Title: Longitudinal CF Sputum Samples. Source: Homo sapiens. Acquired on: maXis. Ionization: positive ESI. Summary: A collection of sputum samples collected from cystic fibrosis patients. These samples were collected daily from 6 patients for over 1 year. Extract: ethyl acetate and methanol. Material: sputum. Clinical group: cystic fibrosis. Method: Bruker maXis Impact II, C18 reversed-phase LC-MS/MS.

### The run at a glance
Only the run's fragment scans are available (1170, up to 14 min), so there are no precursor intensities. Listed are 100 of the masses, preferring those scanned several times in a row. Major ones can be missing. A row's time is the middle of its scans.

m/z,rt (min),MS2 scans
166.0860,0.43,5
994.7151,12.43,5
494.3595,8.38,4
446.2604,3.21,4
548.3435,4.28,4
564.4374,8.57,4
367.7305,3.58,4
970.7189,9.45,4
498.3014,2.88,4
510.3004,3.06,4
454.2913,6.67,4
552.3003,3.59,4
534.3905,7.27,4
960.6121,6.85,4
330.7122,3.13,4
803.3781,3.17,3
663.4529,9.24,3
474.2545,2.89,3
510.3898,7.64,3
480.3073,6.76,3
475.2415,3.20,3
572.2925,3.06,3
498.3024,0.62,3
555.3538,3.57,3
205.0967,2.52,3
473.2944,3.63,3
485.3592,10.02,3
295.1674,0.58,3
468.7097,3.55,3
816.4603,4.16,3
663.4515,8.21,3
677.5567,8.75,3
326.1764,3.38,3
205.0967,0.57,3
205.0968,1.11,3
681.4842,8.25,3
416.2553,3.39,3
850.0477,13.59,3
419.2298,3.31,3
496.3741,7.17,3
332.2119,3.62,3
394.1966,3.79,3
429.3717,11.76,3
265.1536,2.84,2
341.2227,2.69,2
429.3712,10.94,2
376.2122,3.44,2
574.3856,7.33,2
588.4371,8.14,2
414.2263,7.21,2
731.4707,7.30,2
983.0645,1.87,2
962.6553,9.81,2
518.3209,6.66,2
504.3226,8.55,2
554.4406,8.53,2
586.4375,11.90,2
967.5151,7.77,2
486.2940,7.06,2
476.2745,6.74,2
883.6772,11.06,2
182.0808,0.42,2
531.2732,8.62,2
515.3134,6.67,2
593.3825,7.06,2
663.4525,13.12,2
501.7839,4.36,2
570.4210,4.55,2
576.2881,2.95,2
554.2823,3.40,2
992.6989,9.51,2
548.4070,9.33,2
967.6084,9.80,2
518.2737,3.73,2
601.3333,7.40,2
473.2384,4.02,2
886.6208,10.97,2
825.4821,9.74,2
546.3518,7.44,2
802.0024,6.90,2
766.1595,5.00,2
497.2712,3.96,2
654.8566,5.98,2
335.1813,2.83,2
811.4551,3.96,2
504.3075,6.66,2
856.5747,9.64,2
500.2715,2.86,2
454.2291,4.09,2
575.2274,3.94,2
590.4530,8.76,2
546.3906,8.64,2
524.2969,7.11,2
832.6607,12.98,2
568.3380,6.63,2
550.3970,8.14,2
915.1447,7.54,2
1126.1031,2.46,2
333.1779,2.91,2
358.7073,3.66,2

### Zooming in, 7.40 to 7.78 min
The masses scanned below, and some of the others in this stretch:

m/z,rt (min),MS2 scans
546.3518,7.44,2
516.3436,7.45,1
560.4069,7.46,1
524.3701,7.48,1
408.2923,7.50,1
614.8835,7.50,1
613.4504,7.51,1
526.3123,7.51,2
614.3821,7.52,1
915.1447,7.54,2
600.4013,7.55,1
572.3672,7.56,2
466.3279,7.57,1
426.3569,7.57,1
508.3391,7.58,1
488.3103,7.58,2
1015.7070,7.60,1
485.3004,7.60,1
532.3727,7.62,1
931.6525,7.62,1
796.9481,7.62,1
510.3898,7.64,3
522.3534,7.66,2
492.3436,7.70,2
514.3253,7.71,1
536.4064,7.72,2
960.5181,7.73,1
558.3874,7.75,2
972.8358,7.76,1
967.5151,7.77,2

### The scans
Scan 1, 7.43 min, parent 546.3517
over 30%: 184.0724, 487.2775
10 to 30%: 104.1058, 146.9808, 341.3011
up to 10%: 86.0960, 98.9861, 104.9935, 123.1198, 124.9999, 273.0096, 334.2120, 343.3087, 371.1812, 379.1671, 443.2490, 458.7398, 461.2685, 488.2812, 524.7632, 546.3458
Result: The ion is C26H54NNaO7P+. Class: Glycerophospholipids.
Peak assignments:
- 104.1058: C5H14NO+
- 146.9808: C2H5NaO4P+
- 487.2775: C23H45NaO7P+ loss of C3H9N
- 546.3458: precursor

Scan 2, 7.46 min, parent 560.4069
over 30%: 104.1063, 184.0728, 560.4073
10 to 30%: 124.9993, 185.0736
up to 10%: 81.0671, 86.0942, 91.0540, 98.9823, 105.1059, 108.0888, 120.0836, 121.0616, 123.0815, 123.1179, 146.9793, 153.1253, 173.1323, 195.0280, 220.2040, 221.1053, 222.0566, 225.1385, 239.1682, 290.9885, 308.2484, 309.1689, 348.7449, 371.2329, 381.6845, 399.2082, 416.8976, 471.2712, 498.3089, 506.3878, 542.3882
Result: Tentative composition C30H59NO6P+. Class: Glycerophospholipids.
Peak assignments:
- 91.0540: C7H7+
- 104.1063: C5H14NO+
- 124.9993: C2H6O4P+
- 173.1323: C13H17+
- 184.0728: C5H15NO4P+
- 371.2329: C20H36O4P+
- 560.4073: precursor

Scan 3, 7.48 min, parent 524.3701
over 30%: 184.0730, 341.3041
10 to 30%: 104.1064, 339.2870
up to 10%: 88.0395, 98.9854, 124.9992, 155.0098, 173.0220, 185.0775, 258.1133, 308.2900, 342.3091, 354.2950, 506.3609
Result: Fragments are those of a lysophosphatidylcholine. Mass fits LPC 18:0, C26H54NO7P, as [M+H]+.
Peak assignments:
- 104.1064: C5H14NO+
- 124.9992: C2H6O4P+
- 155.0098: C3H8O5P+
- 184.0730: C5H15NO4P+
- 341.3041: C21H41O3+
- 506.3609: C26H53NO6P+ loss of H2O

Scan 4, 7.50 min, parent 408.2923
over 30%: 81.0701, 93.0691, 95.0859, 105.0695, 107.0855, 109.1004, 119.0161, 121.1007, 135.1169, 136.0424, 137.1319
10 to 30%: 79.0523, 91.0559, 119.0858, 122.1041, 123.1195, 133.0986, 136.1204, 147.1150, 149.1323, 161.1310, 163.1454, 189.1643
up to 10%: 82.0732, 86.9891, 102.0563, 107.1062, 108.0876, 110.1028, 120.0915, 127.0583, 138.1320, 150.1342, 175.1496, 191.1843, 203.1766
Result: C24H42NO2S+; most likely C24H41NO2S as [M+H]+. No structure assigned. Class: Prenol lipids.
Ranked candidates for C24H41NO2S [M+H]+:
- 0.20 COC(=O)C(CS)NCC=C(C)CCC=C(C)CCC=C(C)CCC=C(C)C
- 0.80 other
Peak assignments:
- 81.0701: C6H9+
- 86.9891: C3H3OS+
- 93.0691: C7H9+
- 95.0859: C7H11+
- 105.0695: C8H9+
- 107.0855: C8H11+
- 109.1004: C8H13+
- 119.0161: C4H7O2S+
- 119.0858: C9H11+
- 121.1007: C9H13+
- 135.1169: C10H15+
- 136.0424: C4H10NO2S+
- 137.1319: C10H17+
- 149.1323: C11H17+
- 189.1643: C14H21+

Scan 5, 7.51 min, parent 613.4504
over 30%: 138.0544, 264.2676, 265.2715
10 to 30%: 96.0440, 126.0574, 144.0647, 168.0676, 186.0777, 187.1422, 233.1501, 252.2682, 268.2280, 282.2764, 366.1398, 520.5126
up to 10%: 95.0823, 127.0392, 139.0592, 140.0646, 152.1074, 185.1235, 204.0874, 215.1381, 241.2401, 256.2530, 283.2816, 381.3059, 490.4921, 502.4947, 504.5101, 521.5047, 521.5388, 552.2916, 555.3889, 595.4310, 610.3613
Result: Fragments with one fitting formula: 144.0647 C6H10NO3+, 138.0544 C7H8NO2+, 96.0440 C5H6NO+. No formula scored well. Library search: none.

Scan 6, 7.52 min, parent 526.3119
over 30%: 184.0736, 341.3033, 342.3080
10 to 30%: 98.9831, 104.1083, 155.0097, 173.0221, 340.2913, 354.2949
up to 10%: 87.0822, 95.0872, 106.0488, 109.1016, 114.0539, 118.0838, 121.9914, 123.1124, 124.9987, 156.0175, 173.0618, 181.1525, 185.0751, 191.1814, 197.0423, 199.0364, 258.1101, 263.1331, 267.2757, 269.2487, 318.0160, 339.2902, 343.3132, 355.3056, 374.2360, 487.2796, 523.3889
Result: A weak lead: LPS 18:0, C24H48NO9P, [M+H]+.
Peak assignments:
- 98.9831: H4O4P+
- 106.0488: C3H8NO3+
- 109.1016: C8H13+
- 124.9987: C2H6O4P+
- 155.0097: C3H8O5P+
- 184.0736: C5H15NO4P+
- 199.0364: C5H12O6P+
- 341.3033: C21H41O3+

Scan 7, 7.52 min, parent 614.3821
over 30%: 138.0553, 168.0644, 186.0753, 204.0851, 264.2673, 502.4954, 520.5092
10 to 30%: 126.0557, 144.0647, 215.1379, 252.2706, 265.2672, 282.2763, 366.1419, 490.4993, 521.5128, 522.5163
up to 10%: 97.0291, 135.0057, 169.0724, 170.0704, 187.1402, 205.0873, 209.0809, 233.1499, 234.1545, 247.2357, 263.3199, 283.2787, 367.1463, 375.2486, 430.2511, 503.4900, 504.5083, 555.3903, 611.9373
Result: Fragments with one fitting formula: 170.0704 C10H8N3+, 144.0647 C6H10NO3+. No formula scored well. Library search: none.

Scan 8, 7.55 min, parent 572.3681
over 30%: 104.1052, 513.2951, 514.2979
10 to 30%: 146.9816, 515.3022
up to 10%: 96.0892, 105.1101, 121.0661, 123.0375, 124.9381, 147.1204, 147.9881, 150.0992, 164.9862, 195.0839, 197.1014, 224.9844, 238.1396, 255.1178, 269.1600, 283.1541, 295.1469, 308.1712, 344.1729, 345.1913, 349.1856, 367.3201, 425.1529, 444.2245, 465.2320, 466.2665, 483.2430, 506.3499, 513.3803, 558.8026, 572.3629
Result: A weak lead: LPC 20:1, C28H56NO7P, [M+Na]+. A better scan would help confirm this.
Peak assignments:
- 146.9816: C2H5NaO4P+
- 367.3201: C23H43O3+
- 513.2951: C25H47NaO7P+ loss of C3H9N
- 572.3629: precursor

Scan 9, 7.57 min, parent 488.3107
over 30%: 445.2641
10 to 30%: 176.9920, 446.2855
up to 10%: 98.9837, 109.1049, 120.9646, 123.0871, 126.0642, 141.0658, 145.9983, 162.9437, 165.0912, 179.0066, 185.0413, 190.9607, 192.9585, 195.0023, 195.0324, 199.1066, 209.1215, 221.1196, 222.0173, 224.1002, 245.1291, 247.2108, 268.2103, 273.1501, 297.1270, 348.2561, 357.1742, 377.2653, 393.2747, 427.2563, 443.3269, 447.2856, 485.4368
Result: The ion is C23H48NNaO6P+. Some main peaks are unassigned, so the spectrum may be mixed.

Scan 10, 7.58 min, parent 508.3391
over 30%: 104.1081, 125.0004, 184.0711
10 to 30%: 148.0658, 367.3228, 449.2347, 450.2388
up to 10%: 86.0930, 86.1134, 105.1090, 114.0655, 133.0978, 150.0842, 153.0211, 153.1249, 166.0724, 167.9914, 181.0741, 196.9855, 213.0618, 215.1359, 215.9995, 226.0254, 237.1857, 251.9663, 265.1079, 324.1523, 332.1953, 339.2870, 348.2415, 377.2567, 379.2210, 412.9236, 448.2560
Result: The ion is C25H51NO7P+.

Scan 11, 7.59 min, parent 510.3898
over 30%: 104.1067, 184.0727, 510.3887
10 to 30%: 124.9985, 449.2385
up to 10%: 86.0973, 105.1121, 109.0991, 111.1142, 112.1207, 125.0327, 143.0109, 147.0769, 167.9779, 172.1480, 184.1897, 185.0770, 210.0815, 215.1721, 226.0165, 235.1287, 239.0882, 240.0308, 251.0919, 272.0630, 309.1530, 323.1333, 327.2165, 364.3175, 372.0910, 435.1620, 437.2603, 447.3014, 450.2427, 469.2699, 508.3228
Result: C26H57NO6P+; most likely C26H56NO6P as [M+H]+. No structure assigned. Class: Glycerophospholipids. A better scan would help confirm this.
Peak assignments:
- 104.1067: C5H14NO+
- 143.0109: C2H8O5P+
- 184.0727: C5H15NO4P+
- 510.3887: precursor

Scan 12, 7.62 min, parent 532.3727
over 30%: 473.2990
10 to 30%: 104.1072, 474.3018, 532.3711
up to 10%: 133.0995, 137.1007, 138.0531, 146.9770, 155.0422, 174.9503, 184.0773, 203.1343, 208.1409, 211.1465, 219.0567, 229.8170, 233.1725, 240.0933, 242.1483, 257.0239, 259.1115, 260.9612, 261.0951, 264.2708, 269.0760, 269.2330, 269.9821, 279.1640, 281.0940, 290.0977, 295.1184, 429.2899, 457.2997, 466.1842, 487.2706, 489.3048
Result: Appears at about the same time as scan 11, and together they fit one molecule, C26H56NO6P, as [M+H]+ there and [M+Na]+ here. A weak lead: LPC O-18:0, C26H56NO6P, [M+Na]+.
Peak assignments:
- 104.1072: C5H14NO+
- 473.2990: C23H47NaO6P+ loss of C3H9N
- 532.3711: precursor

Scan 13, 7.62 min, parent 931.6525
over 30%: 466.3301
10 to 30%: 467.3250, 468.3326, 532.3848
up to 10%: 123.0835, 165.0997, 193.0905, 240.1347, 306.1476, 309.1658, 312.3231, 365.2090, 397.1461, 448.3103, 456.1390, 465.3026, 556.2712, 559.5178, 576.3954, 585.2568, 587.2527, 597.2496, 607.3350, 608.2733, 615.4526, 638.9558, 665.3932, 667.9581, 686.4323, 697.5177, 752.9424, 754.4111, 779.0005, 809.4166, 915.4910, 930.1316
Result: Tentative composition C53H92N2O9P+. A better scan would help confirm this.
Peak assignments:
- 240.1347: C9H23NO4P+
- 306.1476: C20H20NO2+
- 466.3301: C30H44NO3+
- 559.5178: C36H67N2O2+
- 615.4526: C38H64O4P+
- 665.3932: C35H58N2O8P+

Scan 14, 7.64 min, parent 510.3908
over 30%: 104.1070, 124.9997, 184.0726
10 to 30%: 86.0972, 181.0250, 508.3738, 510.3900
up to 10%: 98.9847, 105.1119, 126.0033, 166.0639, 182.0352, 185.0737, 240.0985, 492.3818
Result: Elutes with scan 12, and the two masses fit one molecule, C26H56NO6P, as [M+Na]+ there and [M+H]+ here. [M+H]+ of LPC O-18:0, C26H56NO6P; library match, given at the level the spectrum supports. (ether lysophosphatidylcholine).
Peak assignments:
- 104.1070: C5H14NO+
- 124.9997: C2H6O4P+
- 184.0726: C5H15NO4P+
- 492.3818: C26H55NO5P+ loss of H2O
- 510.3900: precursor

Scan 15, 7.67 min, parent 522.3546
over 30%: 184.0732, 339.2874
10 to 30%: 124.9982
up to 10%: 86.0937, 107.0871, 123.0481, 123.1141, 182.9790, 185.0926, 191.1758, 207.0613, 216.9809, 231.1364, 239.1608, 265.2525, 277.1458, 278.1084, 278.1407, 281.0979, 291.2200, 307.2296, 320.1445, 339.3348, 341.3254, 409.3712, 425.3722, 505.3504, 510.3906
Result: The ion is C26H53NO7P+.
Peak assignments:
- 184.0732: C5H15NO4P+
- 185.0926: C6H18O4P+
- 265.2525: C18H33O+
- 339.2874: C21H39O3+

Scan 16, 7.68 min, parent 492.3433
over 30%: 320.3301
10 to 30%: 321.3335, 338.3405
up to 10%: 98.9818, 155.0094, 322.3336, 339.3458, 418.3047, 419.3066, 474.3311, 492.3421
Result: Probably LPE O-20:2, C25H50NO6P, as [M+H]+.
Peak assignments:
- 155.0094: C3H8O5P+
- 320.3301: C22H42N+
- 338.3405: C22H44NO+
- 492.3421: precursor

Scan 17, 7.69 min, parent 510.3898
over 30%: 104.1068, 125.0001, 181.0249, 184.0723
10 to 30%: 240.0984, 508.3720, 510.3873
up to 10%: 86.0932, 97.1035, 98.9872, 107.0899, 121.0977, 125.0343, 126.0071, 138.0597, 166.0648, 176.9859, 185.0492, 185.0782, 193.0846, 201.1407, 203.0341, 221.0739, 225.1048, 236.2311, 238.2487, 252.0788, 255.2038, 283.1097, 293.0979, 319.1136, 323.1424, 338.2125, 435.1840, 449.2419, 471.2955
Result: Appears at about the same time as scan 12, and the two masses fit one molecule, C26H56NO6P, as [M+Na]+ there and [M+H]+ here. The ion is then C26H57NO6P+.
Peak assignments:
- 104.1068: C5H14NO+
- 125.0001: C2H6O4P+
- 181.0249: C5H10O5P+
- 184.0723: C5H15NO4P+
- 240.0984: C8H19NO5P+
- 510.3873: precursor

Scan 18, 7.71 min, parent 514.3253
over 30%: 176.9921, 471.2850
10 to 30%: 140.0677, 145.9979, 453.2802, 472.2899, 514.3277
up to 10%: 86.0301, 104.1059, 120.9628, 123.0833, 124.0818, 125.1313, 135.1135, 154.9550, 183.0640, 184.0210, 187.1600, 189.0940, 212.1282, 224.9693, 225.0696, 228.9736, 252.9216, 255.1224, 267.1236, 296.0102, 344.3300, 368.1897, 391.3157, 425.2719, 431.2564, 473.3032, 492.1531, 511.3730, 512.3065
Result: Elutes with scan 16, and the two masses fit one molecule, C25H50NO6P, as [M+H]+ there and [M+Na]+ here. A weak lead: LPE O-20:2, C25H50NO6P, [M+Na]+.
Peak assignments:
- 104.1059: C5H14NO+
- 125.1313: C9H17+
- 140.0677: C5H11NNaO2+
- 145.9979: C2H6NNaO3P+
- 176.9921: C3H7NaO5P+
- 212.1282: C11H18NO3+
- 344.3300: C24H42N+
- 471.2850: C23H45NaO6P+ loss of C2H5N
- 473.3032: C25H46O6P+
- 514.3277: precursor

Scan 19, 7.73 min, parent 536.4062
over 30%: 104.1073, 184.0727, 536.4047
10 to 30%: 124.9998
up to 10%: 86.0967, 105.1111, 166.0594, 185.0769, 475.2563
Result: The ion is C28H59NO6P+. Class: Glycerophospholipids.
Peak assignments:
- 86.0967: C5H12N+
- 104.1073: C5H14NO+
- 124.9998: C2H6O4P+
- 184.0727: C5H15NO4P+
- 536.4047: precursor

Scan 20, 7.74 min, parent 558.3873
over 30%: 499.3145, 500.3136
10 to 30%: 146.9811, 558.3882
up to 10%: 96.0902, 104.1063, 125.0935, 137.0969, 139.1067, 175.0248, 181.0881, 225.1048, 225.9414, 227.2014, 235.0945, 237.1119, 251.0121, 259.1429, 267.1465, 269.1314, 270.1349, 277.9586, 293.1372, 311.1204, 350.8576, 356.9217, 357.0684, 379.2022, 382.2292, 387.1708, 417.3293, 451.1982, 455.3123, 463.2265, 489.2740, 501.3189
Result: C28H58NNaO6P+; most likely C28H58NO6P as [M+Na]+. No structure assigned.
Peak assignments:
- 104.1063: C5H14NO+
- 146.9811: C2H5NaO4P+
- 499.3145: C25H49NaO6P+ loss of C3H9N
- 558.3882: precursor

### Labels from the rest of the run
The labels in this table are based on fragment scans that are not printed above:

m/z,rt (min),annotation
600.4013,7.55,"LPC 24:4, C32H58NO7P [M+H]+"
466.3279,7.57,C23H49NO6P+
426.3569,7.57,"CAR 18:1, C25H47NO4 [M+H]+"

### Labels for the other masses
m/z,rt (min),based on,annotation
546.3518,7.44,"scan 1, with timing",probably [M+Na]+ of the molecule that gives 524.3701 (LPC 18:0)
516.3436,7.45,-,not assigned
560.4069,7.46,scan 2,tentatively C30H59NO6P+
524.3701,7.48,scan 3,"LPC 18:0, C26H54NO7P [M+H]+"
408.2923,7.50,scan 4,probably C24H41NO2S [M+H]+
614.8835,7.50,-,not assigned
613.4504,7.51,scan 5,not assigned
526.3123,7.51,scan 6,"tentatively LPS 18:0, C24H48NO9P [M+H]+"
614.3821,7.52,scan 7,not assigned
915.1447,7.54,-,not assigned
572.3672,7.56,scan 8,"tentatively LPC 20:1, C28H56NO7P [M+Na]+"
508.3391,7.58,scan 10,probably C25H51NO7P+
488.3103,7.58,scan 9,probably C23H48NNaO6P+ (the spectrum may be mixed)
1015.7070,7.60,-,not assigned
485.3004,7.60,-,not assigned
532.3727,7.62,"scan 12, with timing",probably [M+Na]+ of the molecule that gives 510.3898 (putatively LPC O-18:0)
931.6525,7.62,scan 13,tentatively C53H92N2O9P+
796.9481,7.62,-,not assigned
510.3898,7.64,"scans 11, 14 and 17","putatively LPC O-18:0, C26H56NO6P [M+H]+"
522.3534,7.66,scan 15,C26H53NO7P+
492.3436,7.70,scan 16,"likely LPE O-20:2, C25H50NO6P [M+H]+"
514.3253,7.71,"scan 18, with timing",probably [M+Na]+ of the molecule that gives 492.3436 (likely LPE O-20:2)
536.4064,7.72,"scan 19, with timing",probably [M+H]+ of the molecule that gives 558.3874 (C28H58NO6P)
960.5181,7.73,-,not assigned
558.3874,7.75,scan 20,probably C28H58NO6P [M+Na]+
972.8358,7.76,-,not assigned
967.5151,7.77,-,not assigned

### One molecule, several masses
- At 7.48 min, 2 masses probably come from one molecule, LPC 18:0 (C26H54NO7P): 524.3701 [M+H]+ and 546.3518 [M+Na]+.
- At 7.64 min, 2 masses probably come from one molecule, putatively LPC O-18:0 (C26H56NO6P): 510.3898 [M+H]+ and 532.3727 [M+Na]+.
- At 7.70 min, 2 masses probably come from one molecule, likely LPE O-20:2 (C25H50NO6P): 492.3436 [M+H]+ and 514.3253 [M+Na]+.
- At 7.75 min, 2 masses probably come from one molecule, C28H58NO6P: 558.3874 [M+Na]+ and 536.4064 [M+H]+.